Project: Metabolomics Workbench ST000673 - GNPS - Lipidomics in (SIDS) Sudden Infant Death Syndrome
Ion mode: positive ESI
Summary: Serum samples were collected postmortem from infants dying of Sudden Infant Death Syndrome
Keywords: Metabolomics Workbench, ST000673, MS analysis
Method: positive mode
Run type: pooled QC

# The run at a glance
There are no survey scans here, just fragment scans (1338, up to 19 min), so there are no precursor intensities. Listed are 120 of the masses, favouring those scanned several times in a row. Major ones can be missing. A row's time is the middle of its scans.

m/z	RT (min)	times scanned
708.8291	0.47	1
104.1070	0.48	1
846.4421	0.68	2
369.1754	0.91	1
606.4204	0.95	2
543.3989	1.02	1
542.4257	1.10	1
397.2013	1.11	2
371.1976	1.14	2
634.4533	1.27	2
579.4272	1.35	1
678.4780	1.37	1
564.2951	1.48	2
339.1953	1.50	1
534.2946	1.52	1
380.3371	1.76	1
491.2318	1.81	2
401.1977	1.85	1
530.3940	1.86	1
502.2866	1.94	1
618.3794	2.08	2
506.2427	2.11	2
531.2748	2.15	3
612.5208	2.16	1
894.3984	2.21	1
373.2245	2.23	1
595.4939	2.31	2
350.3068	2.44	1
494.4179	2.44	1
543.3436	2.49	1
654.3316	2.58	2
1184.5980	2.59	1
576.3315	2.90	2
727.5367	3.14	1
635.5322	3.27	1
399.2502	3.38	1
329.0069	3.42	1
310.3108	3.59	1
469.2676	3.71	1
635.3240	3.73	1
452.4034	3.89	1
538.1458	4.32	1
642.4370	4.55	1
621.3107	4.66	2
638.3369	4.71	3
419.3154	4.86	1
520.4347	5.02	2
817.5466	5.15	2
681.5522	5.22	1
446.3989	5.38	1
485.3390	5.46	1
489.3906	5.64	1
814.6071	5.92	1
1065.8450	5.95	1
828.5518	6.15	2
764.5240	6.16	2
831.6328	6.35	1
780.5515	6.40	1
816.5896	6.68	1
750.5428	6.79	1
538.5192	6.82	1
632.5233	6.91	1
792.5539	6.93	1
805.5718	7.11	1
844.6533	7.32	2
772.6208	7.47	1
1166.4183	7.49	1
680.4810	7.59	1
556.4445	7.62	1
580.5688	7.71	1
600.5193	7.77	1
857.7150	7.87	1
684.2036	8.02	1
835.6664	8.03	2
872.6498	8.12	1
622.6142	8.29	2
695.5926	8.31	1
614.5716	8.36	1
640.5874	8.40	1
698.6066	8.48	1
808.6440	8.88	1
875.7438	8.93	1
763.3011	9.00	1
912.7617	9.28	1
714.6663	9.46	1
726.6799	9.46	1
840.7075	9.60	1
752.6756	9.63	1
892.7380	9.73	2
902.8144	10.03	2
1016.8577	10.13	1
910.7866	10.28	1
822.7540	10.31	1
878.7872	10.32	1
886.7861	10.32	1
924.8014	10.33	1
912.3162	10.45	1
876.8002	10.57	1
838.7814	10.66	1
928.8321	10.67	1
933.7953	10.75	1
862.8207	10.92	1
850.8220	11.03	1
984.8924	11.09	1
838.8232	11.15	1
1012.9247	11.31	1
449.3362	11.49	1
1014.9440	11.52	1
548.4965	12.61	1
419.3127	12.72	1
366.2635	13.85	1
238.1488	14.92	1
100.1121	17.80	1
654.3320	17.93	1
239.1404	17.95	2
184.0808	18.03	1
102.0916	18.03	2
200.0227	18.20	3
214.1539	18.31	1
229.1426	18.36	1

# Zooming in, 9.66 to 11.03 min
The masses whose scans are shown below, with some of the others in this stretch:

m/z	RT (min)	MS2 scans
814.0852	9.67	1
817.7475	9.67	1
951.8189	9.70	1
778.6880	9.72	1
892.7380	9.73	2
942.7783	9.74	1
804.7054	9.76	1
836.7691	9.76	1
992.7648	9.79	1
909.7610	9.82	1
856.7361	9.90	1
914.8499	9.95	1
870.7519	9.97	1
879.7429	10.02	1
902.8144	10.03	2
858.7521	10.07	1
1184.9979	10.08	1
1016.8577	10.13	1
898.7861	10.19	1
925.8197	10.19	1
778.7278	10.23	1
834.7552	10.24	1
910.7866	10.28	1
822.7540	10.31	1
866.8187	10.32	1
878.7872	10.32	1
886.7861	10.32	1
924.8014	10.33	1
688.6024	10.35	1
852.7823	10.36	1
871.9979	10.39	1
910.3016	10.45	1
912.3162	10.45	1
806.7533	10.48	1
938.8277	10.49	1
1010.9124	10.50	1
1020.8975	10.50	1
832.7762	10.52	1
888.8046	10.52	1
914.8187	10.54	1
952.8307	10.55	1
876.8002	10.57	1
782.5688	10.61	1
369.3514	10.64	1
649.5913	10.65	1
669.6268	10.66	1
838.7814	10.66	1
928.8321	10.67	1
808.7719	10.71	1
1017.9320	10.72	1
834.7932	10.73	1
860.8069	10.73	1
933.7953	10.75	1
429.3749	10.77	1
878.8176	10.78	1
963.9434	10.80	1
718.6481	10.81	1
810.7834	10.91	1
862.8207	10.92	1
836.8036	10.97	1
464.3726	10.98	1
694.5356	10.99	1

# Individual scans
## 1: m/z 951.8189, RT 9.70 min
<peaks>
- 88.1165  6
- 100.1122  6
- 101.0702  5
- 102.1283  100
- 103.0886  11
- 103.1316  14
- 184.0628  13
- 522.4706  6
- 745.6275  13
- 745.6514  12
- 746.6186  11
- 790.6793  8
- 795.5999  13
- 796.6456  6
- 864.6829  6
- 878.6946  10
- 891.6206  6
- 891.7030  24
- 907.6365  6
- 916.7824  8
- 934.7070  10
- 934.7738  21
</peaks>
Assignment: Low-mass fragments fit 102.1283 C6H16N+, 100.1122 C6H14N+. Formula: undetermined. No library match.

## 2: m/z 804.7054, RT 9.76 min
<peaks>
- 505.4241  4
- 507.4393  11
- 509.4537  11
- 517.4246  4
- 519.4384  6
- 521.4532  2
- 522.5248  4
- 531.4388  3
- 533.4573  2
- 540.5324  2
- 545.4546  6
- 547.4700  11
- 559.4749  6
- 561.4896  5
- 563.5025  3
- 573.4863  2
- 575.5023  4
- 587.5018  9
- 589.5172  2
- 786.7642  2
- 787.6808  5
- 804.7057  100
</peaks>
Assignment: Mass differences fit NH3 to 787.6808. Fragment formulas: 587.5018 C38H67O4+, 545.4546 C35H61O4+, 507.4393 C32H59O4+. Ion formula C50H94NO6+; adduct and structure open.

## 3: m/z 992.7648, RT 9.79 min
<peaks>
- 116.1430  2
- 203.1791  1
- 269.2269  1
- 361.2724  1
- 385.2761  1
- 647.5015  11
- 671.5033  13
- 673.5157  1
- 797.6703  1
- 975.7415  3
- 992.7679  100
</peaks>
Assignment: Peaks explained: 671.5033 C45H67O4+, 647.5015 C43H67O4+. Ion formula C65H102NO6+; adduct and structure open.

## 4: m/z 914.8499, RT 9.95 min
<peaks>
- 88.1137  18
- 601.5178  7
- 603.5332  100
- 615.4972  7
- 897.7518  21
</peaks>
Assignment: Assigned ions: 603.5332 C39H71O4+, 601.5178 C39H69O4+. Ion C59H112NO5+, likely [M+NH4]+ of C59H108O5; structure open.

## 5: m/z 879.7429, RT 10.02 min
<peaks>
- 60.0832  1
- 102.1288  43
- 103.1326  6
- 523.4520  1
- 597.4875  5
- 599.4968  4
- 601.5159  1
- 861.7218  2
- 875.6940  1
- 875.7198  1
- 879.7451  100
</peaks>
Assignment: Tentative composition C55H100NaO6+.

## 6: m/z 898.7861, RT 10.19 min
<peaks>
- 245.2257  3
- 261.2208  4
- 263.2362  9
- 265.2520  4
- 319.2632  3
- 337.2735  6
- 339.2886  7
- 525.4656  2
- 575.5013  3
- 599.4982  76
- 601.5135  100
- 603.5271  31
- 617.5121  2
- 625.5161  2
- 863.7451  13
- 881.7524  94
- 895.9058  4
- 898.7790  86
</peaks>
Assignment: Peaks explained: 339.2886 C21H39O3+, 337.2735 C21H37O3+, 265.2520 C18H33O+, 263.2362 C18H31O+, 261.2208 C18H29O+. Precursor ion composition C57H104NO6+; no structure assigned.

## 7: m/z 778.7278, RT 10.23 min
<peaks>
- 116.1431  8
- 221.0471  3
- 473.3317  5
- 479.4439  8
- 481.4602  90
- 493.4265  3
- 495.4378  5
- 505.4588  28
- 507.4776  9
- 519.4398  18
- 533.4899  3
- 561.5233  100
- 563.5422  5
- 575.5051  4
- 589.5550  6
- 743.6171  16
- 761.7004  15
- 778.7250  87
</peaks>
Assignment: Mass differences fit NH3 to 761.7004. Peaks explained: 561.5233 C37H69O3+, 481.4602 C31H61O3+. Tentative composition C49H96NO5+.

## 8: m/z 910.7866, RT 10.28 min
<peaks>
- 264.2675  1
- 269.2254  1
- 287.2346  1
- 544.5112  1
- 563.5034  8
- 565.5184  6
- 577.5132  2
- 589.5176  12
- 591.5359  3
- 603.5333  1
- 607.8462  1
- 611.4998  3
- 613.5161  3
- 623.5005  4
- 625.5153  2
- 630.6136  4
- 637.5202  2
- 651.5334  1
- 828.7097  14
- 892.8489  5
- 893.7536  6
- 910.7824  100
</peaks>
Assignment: Fragments: 828.7097 C52H94NO6+, 589.5176 C38H69O4+. Ion formula C58H104NO6+; adduct and structure open. Class: Glycerolipids.

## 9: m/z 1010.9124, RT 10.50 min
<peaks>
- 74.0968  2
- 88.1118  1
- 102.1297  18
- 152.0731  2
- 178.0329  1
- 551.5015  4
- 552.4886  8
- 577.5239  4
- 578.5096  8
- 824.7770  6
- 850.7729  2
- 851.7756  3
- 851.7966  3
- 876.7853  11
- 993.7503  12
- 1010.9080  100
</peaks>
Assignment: Tentative composition C65H120NO6+.

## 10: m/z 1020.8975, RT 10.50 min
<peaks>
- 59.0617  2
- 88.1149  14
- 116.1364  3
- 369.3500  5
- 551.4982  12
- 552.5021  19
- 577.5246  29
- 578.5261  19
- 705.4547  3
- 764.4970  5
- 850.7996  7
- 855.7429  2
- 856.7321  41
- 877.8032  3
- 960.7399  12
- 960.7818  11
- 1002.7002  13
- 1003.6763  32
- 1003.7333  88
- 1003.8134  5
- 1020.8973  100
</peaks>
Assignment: Tentative composition C66H118NO6+. This scan alone may not settle the call.

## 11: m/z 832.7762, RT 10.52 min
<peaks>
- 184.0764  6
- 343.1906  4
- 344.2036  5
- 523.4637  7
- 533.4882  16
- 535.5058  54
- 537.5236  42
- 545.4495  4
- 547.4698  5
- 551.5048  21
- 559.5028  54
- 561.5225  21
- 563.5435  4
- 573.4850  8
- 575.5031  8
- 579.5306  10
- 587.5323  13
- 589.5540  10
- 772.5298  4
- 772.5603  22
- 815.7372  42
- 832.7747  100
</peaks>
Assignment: Fragment formulas: 551.5048 C35H67O4+, 537.5236 C35H69O3+. Tentative composition C53H102NO5+.

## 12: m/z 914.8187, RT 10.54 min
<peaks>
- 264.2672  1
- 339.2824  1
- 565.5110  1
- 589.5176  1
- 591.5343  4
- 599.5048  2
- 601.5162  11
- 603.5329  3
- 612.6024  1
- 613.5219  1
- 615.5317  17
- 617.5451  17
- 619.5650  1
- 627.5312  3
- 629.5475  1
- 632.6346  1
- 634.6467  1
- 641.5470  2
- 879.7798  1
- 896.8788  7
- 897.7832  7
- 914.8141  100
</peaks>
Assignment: Ion formula C58H108NO6+; adduct and structure open. This scan alone may not settle the call.

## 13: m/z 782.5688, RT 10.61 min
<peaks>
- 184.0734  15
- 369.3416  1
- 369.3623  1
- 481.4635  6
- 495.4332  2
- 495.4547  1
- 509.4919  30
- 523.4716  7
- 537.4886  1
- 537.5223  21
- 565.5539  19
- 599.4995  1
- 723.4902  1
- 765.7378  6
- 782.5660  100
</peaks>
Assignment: Assigned product ions: 565.5539 C37H73O3+, 537.5223 C35H69O3+, 523.4716 C33H63O4+, 509.4919 C33H65O3+, 481.4635 C31H61O3+, 184.0734 C5H15NO4P+. Probably PC 36:4, C44H80NO8P, as [M+H]+.

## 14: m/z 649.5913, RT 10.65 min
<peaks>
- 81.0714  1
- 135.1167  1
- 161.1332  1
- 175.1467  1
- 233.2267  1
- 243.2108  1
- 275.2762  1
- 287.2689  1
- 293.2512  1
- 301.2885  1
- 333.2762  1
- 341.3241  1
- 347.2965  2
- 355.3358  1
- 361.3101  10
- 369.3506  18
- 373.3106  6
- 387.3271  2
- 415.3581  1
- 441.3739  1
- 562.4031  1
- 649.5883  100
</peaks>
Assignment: Candidate ion formulas, none certain: C45H77O2+ 0.87. If right, neutral C45H76O2, [M+H]+. Under C45H77O2+: fragment formulas: 373.3106 C25H41O2+, 369.3506 C27H45+, 361.3101 C24H41O2+. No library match.

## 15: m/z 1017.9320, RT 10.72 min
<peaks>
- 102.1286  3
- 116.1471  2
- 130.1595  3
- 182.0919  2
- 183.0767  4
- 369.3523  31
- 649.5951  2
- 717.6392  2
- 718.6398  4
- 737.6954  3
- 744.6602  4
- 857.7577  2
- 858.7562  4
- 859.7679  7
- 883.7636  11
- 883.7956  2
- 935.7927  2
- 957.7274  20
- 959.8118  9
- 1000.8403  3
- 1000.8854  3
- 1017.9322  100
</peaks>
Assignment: Low-mass fragments fit 130.1595 C8H20N+, 102.1286 C6H16N+. Formula: undetermined. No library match.

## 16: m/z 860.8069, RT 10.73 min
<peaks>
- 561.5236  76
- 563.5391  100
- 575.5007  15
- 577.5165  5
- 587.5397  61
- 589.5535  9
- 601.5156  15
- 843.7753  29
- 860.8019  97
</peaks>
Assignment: Fragment formulas: 563.5391 C37H71O3+, 561.5236 C37H69O3+. TG O-52:3, C55H102O5, [M+NH4]+ (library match). Only the total of carbons and double bonds is known.

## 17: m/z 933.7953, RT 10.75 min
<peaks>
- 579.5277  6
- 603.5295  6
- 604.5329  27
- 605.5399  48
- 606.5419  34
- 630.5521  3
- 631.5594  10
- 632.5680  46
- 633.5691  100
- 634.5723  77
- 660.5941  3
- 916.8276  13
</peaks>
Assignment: Tentative composition C61H105O6+.

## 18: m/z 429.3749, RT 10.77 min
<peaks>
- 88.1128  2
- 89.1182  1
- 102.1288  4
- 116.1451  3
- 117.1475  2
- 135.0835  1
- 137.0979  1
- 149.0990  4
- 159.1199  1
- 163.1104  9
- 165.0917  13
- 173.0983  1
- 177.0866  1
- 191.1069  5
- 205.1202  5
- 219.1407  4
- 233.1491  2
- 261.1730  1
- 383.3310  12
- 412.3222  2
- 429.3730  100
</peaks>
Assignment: Tentative composition C29H49O2+. This scan alone may not settle the call.

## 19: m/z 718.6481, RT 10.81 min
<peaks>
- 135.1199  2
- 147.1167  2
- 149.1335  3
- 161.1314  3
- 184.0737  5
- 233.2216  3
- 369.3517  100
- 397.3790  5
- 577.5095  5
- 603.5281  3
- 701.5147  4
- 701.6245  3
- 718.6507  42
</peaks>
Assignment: Lipid: CE 22:4 (C49H80O2, [M+NH4]+).

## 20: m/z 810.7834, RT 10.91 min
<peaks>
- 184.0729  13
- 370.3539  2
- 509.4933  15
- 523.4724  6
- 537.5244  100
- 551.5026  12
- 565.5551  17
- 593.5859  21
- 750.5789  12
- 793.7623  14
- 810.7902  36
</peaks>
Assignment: Mass differences fit NH3 to 793.7623. Tentative composition C51H102NO5+.

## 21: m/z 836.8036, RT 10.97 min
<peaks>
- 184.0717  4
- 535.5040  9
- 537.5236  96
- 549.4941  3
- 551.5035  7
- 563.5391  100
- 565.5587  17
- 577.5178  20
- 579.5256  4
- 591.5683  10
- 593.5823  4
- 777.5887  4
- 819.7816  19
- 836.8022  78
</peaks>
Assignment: Neutral losses: H3N (ammonia) to 819.7816. C53H102O5, [M+NH4]+: TG O-50:1 or an isomer (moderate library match).

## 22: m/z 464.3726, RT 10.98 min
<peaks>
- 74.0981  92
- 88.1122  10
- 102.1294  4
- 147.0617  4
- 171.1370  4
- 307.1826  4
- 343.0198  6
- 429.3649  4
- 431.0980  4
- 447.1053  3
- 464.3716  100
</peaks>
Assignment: Tentative composition C28H50NO4+. This scan alone may not settle the call.

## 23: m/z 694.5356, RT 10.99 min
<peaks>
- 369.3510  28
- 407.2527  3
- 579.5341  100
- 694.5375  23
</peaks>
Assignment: Tentative composition C37H77NO8P+.

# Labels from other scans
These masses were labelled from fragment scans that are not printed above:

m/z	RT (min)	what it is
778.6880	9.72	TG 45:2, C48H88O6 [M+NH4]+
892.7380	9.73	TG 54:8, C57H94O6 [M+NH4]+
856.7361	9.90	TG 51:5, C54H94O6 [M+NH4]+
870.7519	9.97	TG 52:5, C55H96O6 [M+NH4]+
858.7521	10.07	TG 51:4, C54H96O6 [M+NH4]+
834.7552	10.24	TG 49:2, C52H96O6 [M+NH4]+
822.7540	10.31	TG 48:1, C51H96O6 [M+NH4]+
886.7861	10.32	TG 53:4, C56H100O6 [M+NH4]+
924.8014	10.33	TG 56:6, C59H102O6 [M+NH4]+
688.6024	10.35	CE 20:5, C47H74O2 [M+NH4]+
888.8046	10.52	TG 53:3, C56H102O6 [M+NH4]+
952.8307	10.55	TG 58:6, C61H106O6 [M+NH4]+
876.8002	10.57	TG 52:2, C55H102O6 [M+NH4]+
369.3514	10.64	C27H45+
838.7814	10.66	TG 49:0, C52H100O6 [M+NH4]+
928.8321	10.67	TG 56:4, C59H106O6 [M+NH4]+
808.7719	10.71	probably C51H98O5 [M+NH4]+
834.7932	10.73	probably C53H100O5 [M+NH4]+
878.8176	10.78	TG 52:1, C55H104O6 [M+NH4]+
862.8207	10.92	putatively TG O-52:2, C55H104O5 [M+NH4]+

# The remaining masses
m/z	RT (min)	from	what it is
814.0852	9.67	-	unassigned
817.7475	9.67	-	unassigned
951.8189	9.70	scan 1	unassigned
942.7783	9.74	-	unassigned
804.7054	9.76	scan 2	C50H94NO6+
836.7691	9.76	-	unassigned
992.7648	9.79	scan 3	C65H102NO6+
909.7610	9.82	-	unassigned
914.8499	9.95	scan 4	probably C59H108O5 [M+NH4]+
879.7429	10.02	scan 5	tentatively C55H100NaO6+
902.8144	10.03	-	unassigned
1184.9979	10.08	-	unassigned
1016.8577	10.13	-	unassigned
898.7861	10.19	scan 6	C57H104NO6+
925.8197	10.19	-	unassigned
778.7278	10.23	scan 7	tentatively C49H96NO5+
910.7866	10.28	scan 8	C58H104NO6+
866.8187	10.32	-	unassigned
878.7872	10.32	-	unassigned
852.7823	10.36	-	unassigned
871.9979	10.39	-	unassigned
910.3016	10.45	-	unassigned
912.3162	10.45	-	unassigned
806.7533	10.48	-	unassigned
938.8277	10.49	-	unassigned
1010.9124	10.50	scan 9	tentatively C65H120NO6+
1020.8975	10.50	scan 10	tentatively C66H118NO6+
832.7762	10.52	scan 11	tentatively C53H102NO5+
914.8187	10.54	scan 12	probably C58H108NO6+
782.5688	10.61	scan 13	likely PC 36:4, C44H80NO8P [M+H]+
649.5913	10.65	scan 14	unassigned
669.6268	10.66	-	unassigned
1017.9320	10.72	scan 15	unassigned
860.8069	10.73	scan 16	putatively TG O-52:3, C55H102O5 [M+NH4]+
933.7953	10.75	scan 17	tentatively C61H105O6+
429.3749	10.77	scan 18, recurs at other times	tentatively C29H49O2+ (perhaps background, or a peak's tail)
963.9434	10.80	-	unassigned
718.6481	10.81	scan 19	CE 22:4, C49H80O2 [M+NH4]+
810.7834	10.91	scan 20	perhaps an isotope peak of C51H102NO5+
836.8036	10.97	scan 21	tentatively TG O-50:1 or an isomer, C53H102O5 [M+NH4]+
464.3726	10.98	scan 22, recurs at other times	tentatively C28H50NO4+ (perhaps background, or a peak's tail)
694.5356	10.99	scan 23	tentatively C37H77NO8P+